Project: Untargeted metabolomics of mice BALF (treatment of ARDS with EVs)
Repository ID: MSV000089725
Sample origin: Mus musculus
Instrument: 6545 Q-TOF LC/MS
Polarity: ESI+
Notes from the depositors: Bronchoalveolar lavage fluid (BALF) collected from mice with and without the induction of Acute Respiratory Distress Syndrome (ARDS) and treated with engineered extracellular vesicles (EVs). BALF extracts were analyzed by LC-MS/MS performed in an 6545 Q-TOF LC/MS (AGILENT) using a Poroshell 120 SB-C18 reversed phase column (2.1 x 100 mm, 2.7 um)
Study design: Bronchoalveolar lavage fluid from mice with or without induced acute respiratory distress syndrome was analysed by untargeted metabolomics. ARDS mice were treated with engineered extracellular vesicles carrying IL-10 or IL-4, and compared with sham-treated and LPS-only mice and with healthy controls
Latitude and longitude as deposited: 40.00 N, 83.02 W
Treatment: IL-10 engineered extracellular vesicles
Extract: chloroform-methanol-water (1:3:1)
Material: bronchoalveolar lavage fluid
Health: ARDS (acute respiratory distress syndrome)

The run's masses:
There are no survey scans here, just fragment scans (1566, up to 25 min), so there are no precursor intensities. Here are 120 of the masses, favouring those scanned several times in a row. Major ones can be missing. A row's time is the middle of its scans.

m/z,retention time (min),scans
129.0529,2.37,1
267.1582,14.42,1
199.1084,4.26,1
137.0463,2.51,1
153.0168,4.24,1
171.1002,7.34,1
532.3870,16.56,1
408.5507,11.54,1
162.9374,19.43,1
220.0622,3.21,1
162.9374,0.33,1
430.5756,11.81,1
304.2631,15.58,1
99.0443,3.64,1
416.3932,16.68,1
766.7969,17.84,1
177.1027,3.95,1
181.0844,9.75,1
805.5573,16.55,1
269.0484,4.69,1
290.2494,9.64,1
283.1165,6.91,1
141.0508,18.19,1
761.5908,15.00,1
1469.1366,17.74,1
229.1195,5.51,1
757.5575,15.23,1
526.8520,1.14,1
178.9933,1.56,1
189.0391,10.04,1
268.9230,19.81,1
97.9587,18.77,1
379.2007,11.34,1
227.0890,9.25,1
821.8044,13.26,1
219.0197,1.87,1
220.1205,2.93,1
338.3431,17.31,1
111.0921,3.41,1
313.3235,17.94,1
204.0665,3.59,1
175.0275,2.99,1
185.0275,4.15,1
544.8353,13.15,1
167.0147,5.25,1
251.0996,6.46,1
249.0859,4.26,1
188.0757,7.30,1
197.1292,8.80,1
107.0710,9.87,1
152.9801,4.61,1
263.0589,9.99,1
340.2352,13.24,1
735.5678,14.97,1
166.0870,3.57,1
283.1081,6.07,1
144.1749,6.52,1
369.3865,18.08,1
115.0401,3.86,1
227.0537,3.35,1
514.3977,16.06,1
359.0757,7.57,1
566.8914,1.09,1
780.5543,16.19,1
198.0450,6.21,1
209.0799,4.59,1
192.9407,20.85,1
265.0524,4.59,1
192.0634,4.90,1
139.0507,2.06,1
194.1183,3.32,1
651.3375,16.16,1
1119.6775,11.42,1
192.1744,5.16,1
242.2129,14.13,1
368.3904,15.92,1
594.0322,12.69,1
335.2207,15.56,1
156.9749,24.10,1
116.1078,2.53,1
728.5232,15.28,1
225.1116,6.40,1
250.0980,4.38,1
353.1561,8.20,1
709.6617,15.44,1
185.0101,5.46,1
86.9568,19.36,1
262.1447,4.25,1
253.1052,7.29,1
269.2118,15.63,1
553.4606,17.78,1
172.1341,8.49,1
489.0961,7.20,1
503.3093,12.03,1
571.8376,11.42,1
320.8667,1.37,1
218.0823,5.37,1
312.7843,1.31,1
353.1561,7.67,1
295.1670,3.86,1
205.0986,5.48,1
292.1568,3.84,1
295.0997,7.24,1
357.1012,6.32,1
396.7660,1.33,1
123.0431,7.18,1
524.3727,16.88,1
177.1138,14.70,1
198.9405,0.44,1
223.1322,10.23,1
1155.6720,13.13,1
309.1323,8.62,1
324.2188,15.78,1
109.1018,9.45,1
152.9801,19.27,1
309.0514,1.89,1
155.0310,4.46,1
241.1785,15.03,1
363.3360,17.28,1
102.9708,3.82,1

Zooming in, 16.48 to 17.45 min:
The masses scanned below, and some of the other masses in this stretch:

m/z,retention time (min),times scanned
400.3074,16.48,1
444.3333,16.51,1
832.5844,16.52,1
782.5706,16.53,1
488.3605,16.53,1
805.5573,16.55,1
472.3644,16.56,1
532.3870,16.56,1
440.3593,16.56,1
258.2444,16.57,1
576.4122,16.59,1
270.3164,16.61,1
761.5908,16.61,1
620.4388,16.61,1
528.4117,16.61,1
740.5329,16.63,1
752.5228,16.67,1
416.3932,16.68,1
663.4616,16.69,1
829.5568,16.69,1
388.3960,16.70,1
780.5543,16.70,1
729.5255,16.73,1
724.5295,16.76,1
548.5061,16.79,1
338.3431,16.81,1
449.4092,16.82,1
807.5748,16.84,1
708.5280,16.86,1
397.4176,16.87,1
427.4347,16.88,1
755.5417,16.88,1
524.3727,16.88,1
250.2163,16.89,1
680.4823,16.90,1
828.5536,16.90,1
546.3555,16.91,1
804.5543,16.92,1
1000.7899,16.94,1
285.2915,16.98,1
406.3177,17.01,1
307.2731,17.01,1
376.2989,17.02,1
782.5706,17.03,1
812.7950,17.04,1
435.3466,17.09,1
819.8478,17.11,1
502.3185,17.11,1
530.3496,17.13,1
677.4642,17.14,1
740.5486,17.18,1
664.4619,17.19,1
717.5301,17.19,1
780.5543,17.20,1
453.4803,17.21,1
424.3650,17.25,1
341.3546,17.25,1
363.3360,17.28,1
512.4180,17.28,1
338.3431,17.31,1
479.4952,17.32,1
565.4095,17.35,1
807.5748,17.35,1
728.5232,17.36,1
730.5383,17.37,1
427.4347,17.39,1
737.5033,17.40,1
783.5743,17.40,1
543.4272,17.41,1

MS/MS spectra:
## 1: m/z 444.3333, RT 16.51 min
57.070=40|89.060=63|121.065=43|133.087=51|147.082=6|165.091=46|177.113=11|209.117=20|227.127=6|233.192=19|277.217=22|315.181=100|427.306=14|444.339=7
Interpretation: Likely CC(C)(C)CC(C)(C)c1ccc(OCCOCCOCCOCCOCCO)cc1 (C24H42O6, [M+NH4]+). Class: Benzene and substituted derivatives.
Assigned peaks: 427.306 C24H43O6+; 315.181 C16H27O6+ (*c1ccc(OCCOCCOCCOCCOCCO)cc1); 233.192 C16H25O+ (*CCOc1ccc(C(C)(C)CC(C)(C)C)cc1); 227.127 C12H19O4+; 209.117 C12H17O3+; 165.091 C10H13O2+; 147.082 C10H11O+; 121.065 C8H9O+; 57.070 C4H9+ (*C(C)(C)C)
Chance of each structure for C24H42O6 [M+NH4]+: CC(C)(C)CC(C)(C)c1ccc(OCCOCCOCCOCCOCCO)cc1, p=0.77; something else, p=0.23

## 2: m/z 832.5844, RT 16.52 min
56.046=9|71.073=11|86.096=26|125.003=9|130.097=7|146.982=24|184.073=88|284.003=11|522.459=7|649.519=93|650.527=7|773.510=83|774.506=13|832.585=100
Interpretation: The ion is C46H84NNaO8P+.
Assigned peaks: 832.585 C46H84NNaO8P+ (precursor); 774.506 C42H74NNaO8P+; 773.510 C43H75NaO8P+; 146.982 C2H5NaO4P+; 86.096 C5H12N+

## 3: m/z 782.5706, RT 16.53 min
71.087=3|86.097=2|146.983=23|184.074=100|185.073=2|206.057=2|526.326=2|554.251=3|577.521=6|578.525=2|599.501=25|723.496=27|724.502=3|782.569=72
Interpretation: The ion is C42H82NNaO8P+. Class: Glycerophospholipids.
Assigned peaks: 782.569 C42H82NNaO8P+ (precursor); 723.496 C39H73NaO8P+; 146.983 C2H5NaO4P+

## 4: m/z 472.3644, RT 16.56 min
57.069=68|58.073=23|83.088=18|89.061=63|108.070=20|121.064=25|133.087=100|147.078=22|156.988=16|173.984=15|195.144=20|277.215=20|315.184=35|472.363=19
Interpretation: Ion formula probably C26H50NO6+.
Assigned peaks: 472.363 C26H50NO6+ (precursor); 315.184 C16H27O6+; 121.064 C8H9O+; 57.069 C4H9+

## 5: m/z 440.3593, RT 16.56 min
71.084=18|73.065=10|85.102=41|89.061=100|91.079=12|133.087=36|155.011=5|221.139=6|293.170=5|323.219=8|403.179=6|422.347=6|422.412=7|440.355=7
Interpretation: Ion C22H50NO7+, likely [M+NH4]+ of C22H46O7; structure open.
Assigned peaks: 440.355 C22H50NO7+ (precursor); 422.347 C22H48NO6+; 221.139 C10H21O5+; 133.087 C6H13O3+; 89.061 C4H9O2+; 85.102 C6H13+; 73.065 C4H9O+
Chance of each structure for C22H46O7 [M+NH4]+: CCCCCCCCCCOCCOCCOCCOCCOCCOCCO, p=0.49; something else, p=0.51

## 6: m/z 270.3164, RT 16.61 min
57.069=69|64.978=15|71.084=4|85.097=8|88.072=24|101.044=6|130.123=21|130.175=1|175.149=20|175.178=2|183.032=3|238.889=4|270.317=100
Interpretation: Ion formula probably C18H40N+.

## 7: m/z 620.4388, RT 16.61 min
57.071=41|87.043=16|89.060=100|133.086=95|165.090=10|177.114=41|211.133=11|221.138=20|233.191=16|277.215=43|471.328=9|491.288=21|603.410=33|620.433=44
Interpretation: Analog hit: Nonoxynol-9 | CCCCCCCCCc1ccc(OCCOCCOCCOCCOCCOCCOCCOCCOCCO)cc1 | [M+NH4]+ | delta -14.0157 | -CH2. 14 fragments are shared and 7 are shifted. That gives C32H58O10 ([M+NH4]+). The scaffold is a hypothesis.
Assigned peaks: 620.433 C32H62NO10+ (precursor); 603.410 C32H59O10+; 491.288 C24H43O10+; 277.215 C18H29O2+; 233.191 C16H25O+; 221.138 C10H21O5+; 211.133 C12H19O3+; 177.114 C8H17O4+; 133.086 C6H13O3+; 89.060 C4H9O2+; 57.071 C4H9+

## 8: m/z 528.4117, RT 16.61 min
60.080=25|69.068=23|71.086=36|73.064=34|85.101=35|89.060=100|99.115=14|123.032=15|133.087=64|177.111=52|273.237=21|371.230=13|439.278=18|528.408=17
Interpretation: The ion is C26H58NO9+.
Assigned peaks: 528.408 C26H58NO9+ (precursor); 371.230 C16H35O9+; 133.087 C6H13O3+; 89.060 C4H9O2+; 85.101 C6H13+; 73.064 C4H9O+; 71.086 C5H11+

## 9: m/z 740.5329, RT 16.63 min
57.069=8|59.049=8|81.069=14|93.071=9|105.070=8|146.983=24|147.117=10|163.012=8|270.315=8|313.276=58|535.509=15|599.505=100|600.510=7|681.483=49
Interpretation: Ion formula probably C41H75NO8P+. A better scan would help confirm this.
Assigned peaks: 681.483 C39H70O7P+; 599.505 C39H67O4+; 535.509 C35H67O3+; 313.276 C19H37O3+; 270.315 C18H40N+; 147.117 C11H15+; 105.070 C8H9+; 93.071 C7H9+; 81.069 C6H9+; 59.049 C3H7O+; 57.069 C4H9+

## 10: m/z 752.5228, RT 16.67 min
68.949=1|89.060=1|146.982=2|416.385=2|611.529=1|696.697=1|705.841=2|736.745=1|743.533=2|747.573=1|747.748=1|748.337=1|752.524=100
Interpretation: Ion formula probably C40H76NNaO8P+. A better scan would help confirm this.

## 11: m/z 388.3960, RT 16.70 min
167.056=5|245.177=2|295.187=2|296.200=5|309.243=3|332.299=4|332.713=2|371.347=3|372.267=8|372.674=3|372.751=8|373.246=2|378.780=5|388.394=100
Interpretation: The ion is C27H50N+. A better scan would help confirm this.

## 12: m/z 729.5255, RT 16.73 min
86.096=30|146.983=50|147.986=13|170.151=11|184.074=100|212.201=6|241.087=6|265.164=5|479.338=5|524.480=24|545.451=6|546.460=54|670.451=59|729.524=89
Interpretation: Ion formula probably C38H76NNaO8P+. What was isolated is the M+1 isotope of that ion.

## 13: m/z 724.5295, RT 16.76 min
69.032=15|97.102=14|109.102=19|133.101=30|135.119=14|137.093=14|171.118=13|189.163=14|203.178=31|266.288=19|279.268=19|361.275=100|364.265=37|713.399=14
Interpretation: A weak lead: PE O-36:5, C41H74NO7P, [M+H]+.
Assigned peaks: 361.275 C23H37O3+; 279.268 C19H35O+; 189.163 C14H21+; 171.118 C13H15+; 133.101 C10H13+; 109.102 C8H13+; 97.102 C7H13+; 69.032 C4H5O+

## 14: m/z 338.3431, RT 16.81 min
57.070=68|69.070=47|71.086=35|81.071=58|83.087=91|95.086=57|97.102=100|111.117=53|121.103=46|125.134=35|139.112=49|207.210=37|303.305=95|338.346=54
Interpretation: C22H43NO, [M+H]+: FA 22:1 amide or an isomer (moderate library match). Double-bond position and branching are not determined.
Assigned peaks: 338.346 C22H44NO+ (precursor); 303.305 C22H39+; 139.112 C9H15O+; 125.134 C9H17+; 111.117 C8H15+; 97.102 C7H13+; 95.086 C7H11+; 83.087 C6H11+; 81.071 C6H9+; 71.086 C5H11+; 69.070 C5H9+; 57.070 C4H9+

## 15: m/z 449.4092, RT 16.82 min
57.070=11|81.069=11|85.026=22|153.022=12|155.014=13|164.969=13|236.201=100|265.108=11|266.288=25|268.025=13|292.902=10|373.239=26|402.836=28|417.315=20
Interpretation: Unassigned.

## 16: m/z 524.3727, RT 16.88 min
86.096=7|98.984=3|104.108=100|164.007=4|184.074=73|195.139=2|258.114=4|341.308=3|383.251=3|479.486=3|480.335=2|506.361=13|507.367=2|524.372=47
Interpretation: Level 3: LPC 18:0 | C26H54NO7P | [M+H]+.
Assigned peaks: 524.372 C26H55NO7P+ (precursor); 506.361 C26H53NO6P+; 184.074 C5H15NO4P+; 104.108 C5H14NO+; 86.096 C5H12N+

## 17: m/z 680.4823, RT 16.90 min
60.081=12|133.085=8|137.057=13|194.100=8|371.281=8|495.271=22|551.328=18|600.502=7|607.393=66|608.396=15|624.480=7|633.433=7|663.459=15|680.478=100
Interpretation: [M+NH4]+ of C42H63O4P; a weak lead is Tris(2,4-di-tert-butylphenyl)phosphate, CC(C)(C)c1ccc(OP(=O)(Oc2ccc(C(C)(C)C)cc2C(C)(C)C)Oc2ccc(C(C)(C)C)cc2C(C)(C)C)c(C(C)(C)C)c1 or something close to it.
Assigned peaks: 680.478 C42H67NO4P+ (precursor); 663.459 C42H64O4P+; 607.393 C38H56O4P+; 551.328 C34H48O4P+; 495.271 C30H40O4P+
Chance of each structure for C42H63O4P [M+NH4]+: Tris(2,4-di-tert-butylphenyl)phosphate, CC(C)(C)c1ccc(OP(=O)(Oc2ccc(C(C)(C)C)cc2C(C)(C)C)Oc2ccc(C(C)(C)C)cc2C(C)(C)C)c(C(C)(C)C)c1, p=0.45; something else, p=0.55

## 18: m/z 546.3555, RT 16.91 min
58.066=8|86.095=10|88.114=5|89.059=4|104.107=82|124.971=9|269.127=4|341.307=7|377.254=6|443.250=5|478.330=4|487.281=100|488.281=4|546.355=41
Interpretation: Elutes with scan 16, and the two masses fit one molecule, C26H54NO7P, as [M+H]+ there and [M+Na]+ here. C26H54NO7P, [M+Na]+: LPC 18:0 or an isomer (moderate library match).
Assigned peaks: 546.355 C26H54NNaO7P+ (precursor); 487.281 C23H45NaO7P+; 341.307 C21H41O3+; 104.107 C5H14NO+

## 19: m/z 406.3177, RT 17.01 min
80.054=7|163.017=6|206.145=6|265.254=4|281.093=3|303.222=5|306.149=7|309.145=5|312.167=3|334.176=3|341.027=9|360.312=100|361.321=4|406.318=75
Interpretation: Candidate ion formulas, none certain: C21H44NO6+ 0.45. Neutral losses: CH2O2 to 360.312.

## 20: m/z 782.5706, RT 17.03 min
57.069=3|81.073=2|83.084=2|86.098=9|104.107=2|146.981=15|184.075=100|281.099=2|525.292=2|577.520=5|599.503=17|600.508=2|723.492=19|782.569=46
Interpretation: The ion is C42H82NNaO8P+. Class: Glycerophospholipids.
Assigned peaks: 782.569 C42H82NNaO8P+ (precursor); 723.492 C39H73NaO8P+; 146.981 C2H5NaO4P+

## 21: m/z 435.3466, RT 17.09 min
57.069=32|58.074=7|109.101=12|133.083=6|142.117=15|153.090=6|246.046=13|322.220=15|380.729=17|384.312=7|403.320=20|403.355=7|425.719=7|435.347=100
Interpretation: Neutral losses: CH4O to 403.320.

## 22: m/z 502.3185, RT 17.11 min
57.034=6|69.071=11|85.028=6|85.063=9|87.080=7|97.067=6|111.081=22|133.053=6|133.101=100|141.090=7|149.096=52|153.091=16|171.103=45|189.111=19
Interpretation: Likely CCCc1ccc(C2OC(C(O)CO)C3OC(c4ccc(CCC)cc4)OC(CCC)C3O2)cc1 (C29H40O6, [M+NH4]+). Class: Benzene and substituted derivatives.
Assigned peaks: 171.103 C9H15O3+; 153.091 C9H13O2+; 149.096 C10H13O+; 133.101 C10H13+; 111.081 C7H11O+; 87.080 C5H11O+; 85.028 C4H5O2+; 69.071 C5H9+; 57.034 C3H5O+
Chance of each structure for C29H40O6 [M+NH4]+: CCCc1ccc(C2OC(C(O)CO)C3OC(c4ccc(CCC)cc4)OC(CCC)C3O2)cc1, p=0.77; something else, p=0.23

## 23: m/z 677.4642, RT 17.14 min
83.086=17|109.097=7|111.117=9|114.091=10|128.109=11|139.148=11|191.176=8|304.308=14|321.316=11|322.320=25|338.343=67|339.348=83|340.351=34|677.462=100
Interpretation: Not annotated.

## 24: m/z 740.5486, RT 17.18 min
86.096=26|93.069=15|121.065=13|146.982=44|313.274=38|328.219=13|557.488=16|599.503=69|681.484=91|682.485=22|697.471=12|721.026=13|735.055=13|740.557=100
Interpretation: No annotation.

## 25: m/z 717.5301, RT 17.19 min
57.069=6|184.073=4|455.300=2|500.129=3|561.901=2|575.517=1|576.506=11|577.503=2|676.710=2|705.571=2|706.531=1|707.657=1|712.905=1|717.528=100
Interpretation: Ion formula probably C39H75NO8P+. What was isolated is the M+1 isotope of that ion.

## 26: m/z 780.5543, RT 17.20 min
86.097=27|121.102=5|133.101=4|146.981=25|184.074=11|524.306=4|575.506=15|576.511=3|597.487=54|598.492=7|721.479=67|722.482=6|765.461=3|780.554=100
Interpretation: Ion C42H80NNaO8P+, likely [M+Na]+ of C42H80NO8P; structure open. Class: Glycerophospholipids.
Assigned peaks: 780.554 C42H80NNaO8P+ (precursor); 721.479 C39H71NaO8P+; 146.981 C2H5NaO4P+; 133.101 C10H13+; 121.102 C9H13+; 86.097 C5H12N+

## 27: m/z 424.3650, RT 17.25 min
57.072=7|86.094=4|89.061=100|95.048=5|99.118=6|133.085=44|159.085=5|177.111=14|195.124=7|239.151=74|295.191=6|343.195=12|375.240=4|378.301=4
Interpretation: Likely Laureth-5, CCCCCCCCCCCCOCCOCCOCCOCCOCCO or a close isomer (C22H46O6, [M+NH4]+). Class: Organooxygen compounds.
Assigned peaks: 239.151 C10H23O6+; 195.124 C8H19O5+; 99.118 C7H15+
Chance of each structure for C22H46O6 [M+NH4]+: Laureth-5, CCCCCCCCCCCCOCCOCCOCCOCCOCCO, p=0.47; CCCCCCCCCCC(C)OCCOCCOCCOCCOCCO, p=0.17; CCCCCCCCCC(CC)OCCOCCOCCOCCOCCO, p=0.09; CCCCCCCC(CCCC)OCCOCCOCCOCCOCCO, p=0.04; something else, p=0.23

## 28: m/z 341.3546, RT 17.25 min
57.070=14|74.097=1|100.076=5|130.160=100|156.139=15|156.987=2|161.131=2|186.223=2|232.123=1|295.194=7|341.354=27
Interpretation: Ion C21H45N2O+, likely [M+H]+ of C21H44N2O; structure open. Class: Organic carbonic acids and derivatives.
Assigned peaks: 341.354 C21H45N2O+ (precursor); 156.139 C9H18NO+; 130.160 C8H20N+; 100.076 C5H10NO+; 57.070 C4H9+
Chance of each structure for C21H44N2O [M+H]+: 1,1-dibutyl-3-dodecylurea, CCCCCCCCCCCCNC(=O)N(CCCC)CCCC, p=0.48; something else, p=0.52

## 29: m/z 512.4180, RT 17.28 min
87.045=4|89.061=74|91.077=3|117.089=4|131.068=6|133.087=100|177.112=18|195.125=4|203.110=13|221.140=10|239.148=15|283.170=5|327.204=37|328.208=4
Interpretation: Ion C26H58NO8+, likely [M+NH4]+ of C26H54O8; structure open. Class: Organooxygen compounds.
Assigned peaks: 327.204 C14H31O8+; 239.148 C10H23O6+; 221.140 C10H21O5+; 177.112 C8H17O4+; 133.087 C6H13O3+; 89.061 C4H9O2+

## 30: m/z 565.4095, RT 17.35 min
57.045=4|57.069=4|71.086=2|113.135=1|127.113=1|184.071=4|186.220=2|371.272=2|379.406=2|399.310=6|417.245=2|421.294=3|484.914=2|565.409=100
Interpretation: Not annotated.

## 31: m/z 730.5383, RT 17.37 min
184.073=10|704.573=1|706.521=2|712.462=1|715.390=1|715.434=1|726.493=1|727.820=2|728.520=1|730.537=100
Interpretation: Level 3: PC 32:2 | C40H76NO8P | [M+H]+.
Assigned peaks: 730.537 C40H77NO8P+ (precursor); 184.073 C5H15NO4P+

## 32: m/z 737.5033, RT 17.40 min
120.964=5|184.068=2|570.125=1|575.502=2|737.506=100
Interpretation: Ion formula probably C36H74NaO13+. Another ion of the same compound would help confirm this.

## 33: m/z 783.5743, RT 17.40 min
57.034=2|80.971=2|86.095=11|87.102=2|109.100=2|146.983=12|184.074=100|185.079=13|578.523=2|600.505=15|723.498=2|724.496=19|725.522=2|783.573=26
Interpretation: Neutral losses: C3H9N to 724.496.

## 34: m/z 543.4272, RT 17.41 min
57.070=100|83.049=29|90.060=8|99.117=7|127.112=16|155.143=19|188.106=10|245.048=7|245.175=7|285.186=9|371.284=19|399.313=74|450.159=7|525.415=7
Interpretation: No confident match or formula.

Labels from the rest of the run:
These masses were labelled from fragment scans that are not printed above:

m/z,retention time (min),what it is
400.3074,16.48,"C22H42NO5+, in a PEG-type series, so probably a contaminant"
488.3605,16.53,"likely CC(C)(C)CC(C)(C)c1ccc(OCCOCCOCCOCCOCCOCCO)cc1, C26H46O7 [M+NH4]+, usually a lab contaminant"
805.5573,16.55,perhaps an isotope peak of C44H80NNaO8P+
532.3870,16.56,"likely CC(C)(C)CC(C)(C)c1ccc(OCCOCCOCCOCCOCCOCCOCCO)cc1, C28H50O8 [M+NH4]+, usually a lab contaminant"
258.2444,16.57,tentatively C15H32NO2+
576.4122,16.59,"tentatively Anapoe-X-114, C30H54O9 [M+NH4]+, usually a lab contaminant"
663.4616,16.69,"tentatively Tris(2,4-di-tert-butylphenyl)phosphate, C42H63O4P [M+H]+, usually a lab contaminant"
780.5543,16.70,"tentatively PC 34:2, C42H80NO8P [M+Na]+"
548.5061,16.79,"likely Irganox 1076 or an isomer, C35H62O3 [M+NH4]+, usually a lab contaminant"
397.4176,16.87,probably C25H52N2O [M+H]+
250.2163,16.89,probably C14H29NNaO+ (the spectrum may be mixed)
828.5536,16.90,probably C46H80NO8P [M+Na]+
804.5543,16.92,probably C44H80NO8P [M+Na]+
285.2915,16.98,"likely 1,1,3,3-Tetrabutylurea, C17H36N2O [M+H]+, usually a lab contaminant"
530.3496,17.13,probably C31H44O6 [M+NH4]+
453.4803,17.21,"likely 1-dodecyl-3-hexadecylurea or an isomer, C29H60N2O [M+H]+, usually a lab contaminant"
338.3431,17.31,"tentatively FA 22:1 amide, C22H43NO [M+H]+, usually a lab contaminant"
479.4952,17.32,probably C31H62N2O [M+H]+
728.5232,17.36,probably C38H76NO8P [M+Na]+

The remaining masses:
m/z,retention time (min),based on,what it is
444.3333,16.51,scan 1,"likely CC(C)(C)CC(C)(C)c1ccc(OCCOCCOCCOCCOCCO)cc1, C24H42O6 [M+NH4]+, usually a lab contaminant"
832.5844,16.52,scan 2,C46H84NNaO8P+
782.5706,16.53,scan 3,C42H82NNaO8P+
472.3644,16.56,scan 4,tentatively C26H50NO6+
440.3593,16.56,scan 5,probably C22H46O7 [M+NH4]+
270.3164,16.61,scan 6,tentatively C18H40N+
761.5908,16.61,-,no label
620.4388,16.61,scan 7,"probably C32H58O10 [M+NH4]+, in a PEG-type series, so probably a contaminant"
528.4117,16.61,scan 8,C26H58NO9+
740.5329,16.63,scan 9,tentatively C41H75NO8P+
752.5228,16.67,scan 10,tentatively C40H76NNaO8P+
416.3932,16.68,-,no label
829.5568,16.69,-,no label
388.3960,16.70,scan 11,probably C27H50N+
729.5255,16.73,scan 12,perhaps an isotope peak of C38H76NNaO8P+
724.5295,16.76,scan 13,"tentatively PE O-36:5, C41H74NO7P [M+H]+"
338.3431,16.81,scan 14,"tentatively FA 22:1 amide or an isomer, C22H43NO [M+H]+, usually a lab contaminant"
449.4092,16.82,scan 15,no label
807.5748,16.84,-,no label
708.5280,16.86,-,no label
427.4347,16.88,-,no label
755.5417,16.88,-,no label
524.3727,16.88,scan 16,"LPC 18:0, C26H54NO7P [M+H]+"
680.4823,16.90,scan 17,"tentatively Tris(2,4-di-tert-butylphenyl)phosphate or an isomer, C42H63O4P [M+NH4]+, usually a lab contaminant"
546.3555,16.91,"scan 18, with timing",probably [M+Na]+ of the molecule that gives 524.3727 (LPC 18:0)
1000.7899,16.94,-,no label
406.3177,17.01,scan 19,no label
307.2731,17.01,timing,"probably [M+Na]+ of the molecule that gives 285.2915 (likely 1,1,3,3-Tetrabutylurea), usually a lab contaminant"
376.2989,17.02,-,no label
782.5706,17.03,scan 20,C42H82NNaO8P+
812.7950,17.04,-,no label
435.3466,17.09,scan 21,no label
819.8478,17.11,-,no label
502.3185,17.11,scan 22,"likely CCCc1ccc(C2OC(C(O)CO)C3OC(c4ccc(CCC)cc4)OC(CCC)C3O2)cc1, C29H40O6 [M+NH4]+"
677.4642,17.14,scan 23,no label
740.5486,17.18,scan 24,no label
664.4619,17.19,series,"likely a PEG-type polymer or detergent, one of a series with steps of C2H4O"
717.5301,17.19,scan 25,perhaps an isotope peak of C39H75NO8P+
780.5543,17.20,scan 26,probably C42H80NO8P [M+Na]+
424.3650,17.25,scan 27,"likely Laureth-5 or an isomer, C22H46O6 [M+NH4]+, usually a lab contaminant"
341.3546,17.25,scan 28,probably C21H44N2O [M+H]+
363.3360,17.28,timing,probably [M+Na]+ of the molecule that gives 341.3546 (C21H44N2O)
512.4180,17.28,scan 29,probably C26H54O8 [M+NH4]+
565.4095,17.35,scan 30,no label
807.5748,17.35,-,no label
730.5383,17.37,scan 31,"PC 32:2, C40H76NO8P [M+H]+"
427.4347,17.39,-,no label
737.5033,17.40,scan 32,tentatively C36H74NaO13+
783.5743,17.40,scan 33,no label
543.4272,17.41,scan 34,no label

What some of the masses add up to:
- At 16.88 min, 2 masses probably come from one molecule, LPC 18:0 (C26H54NO7P): 524.3727 [M+H]+ and 546.3555 [M+Na]+.
- At 16.98 min, 2 masses probably come from one molecule, likely 1,1,3,3-Tetrabutylurea (C17H36N2O), usually a lab contaminant: 285.2915 [M+H]+ and 307.2731 [M+Na]+.
- At 17.25 min, 2 masses probably come from one molecule, C21H44N2O: 341.3546 [M+H]+ and 363.3360 [M+Na]+.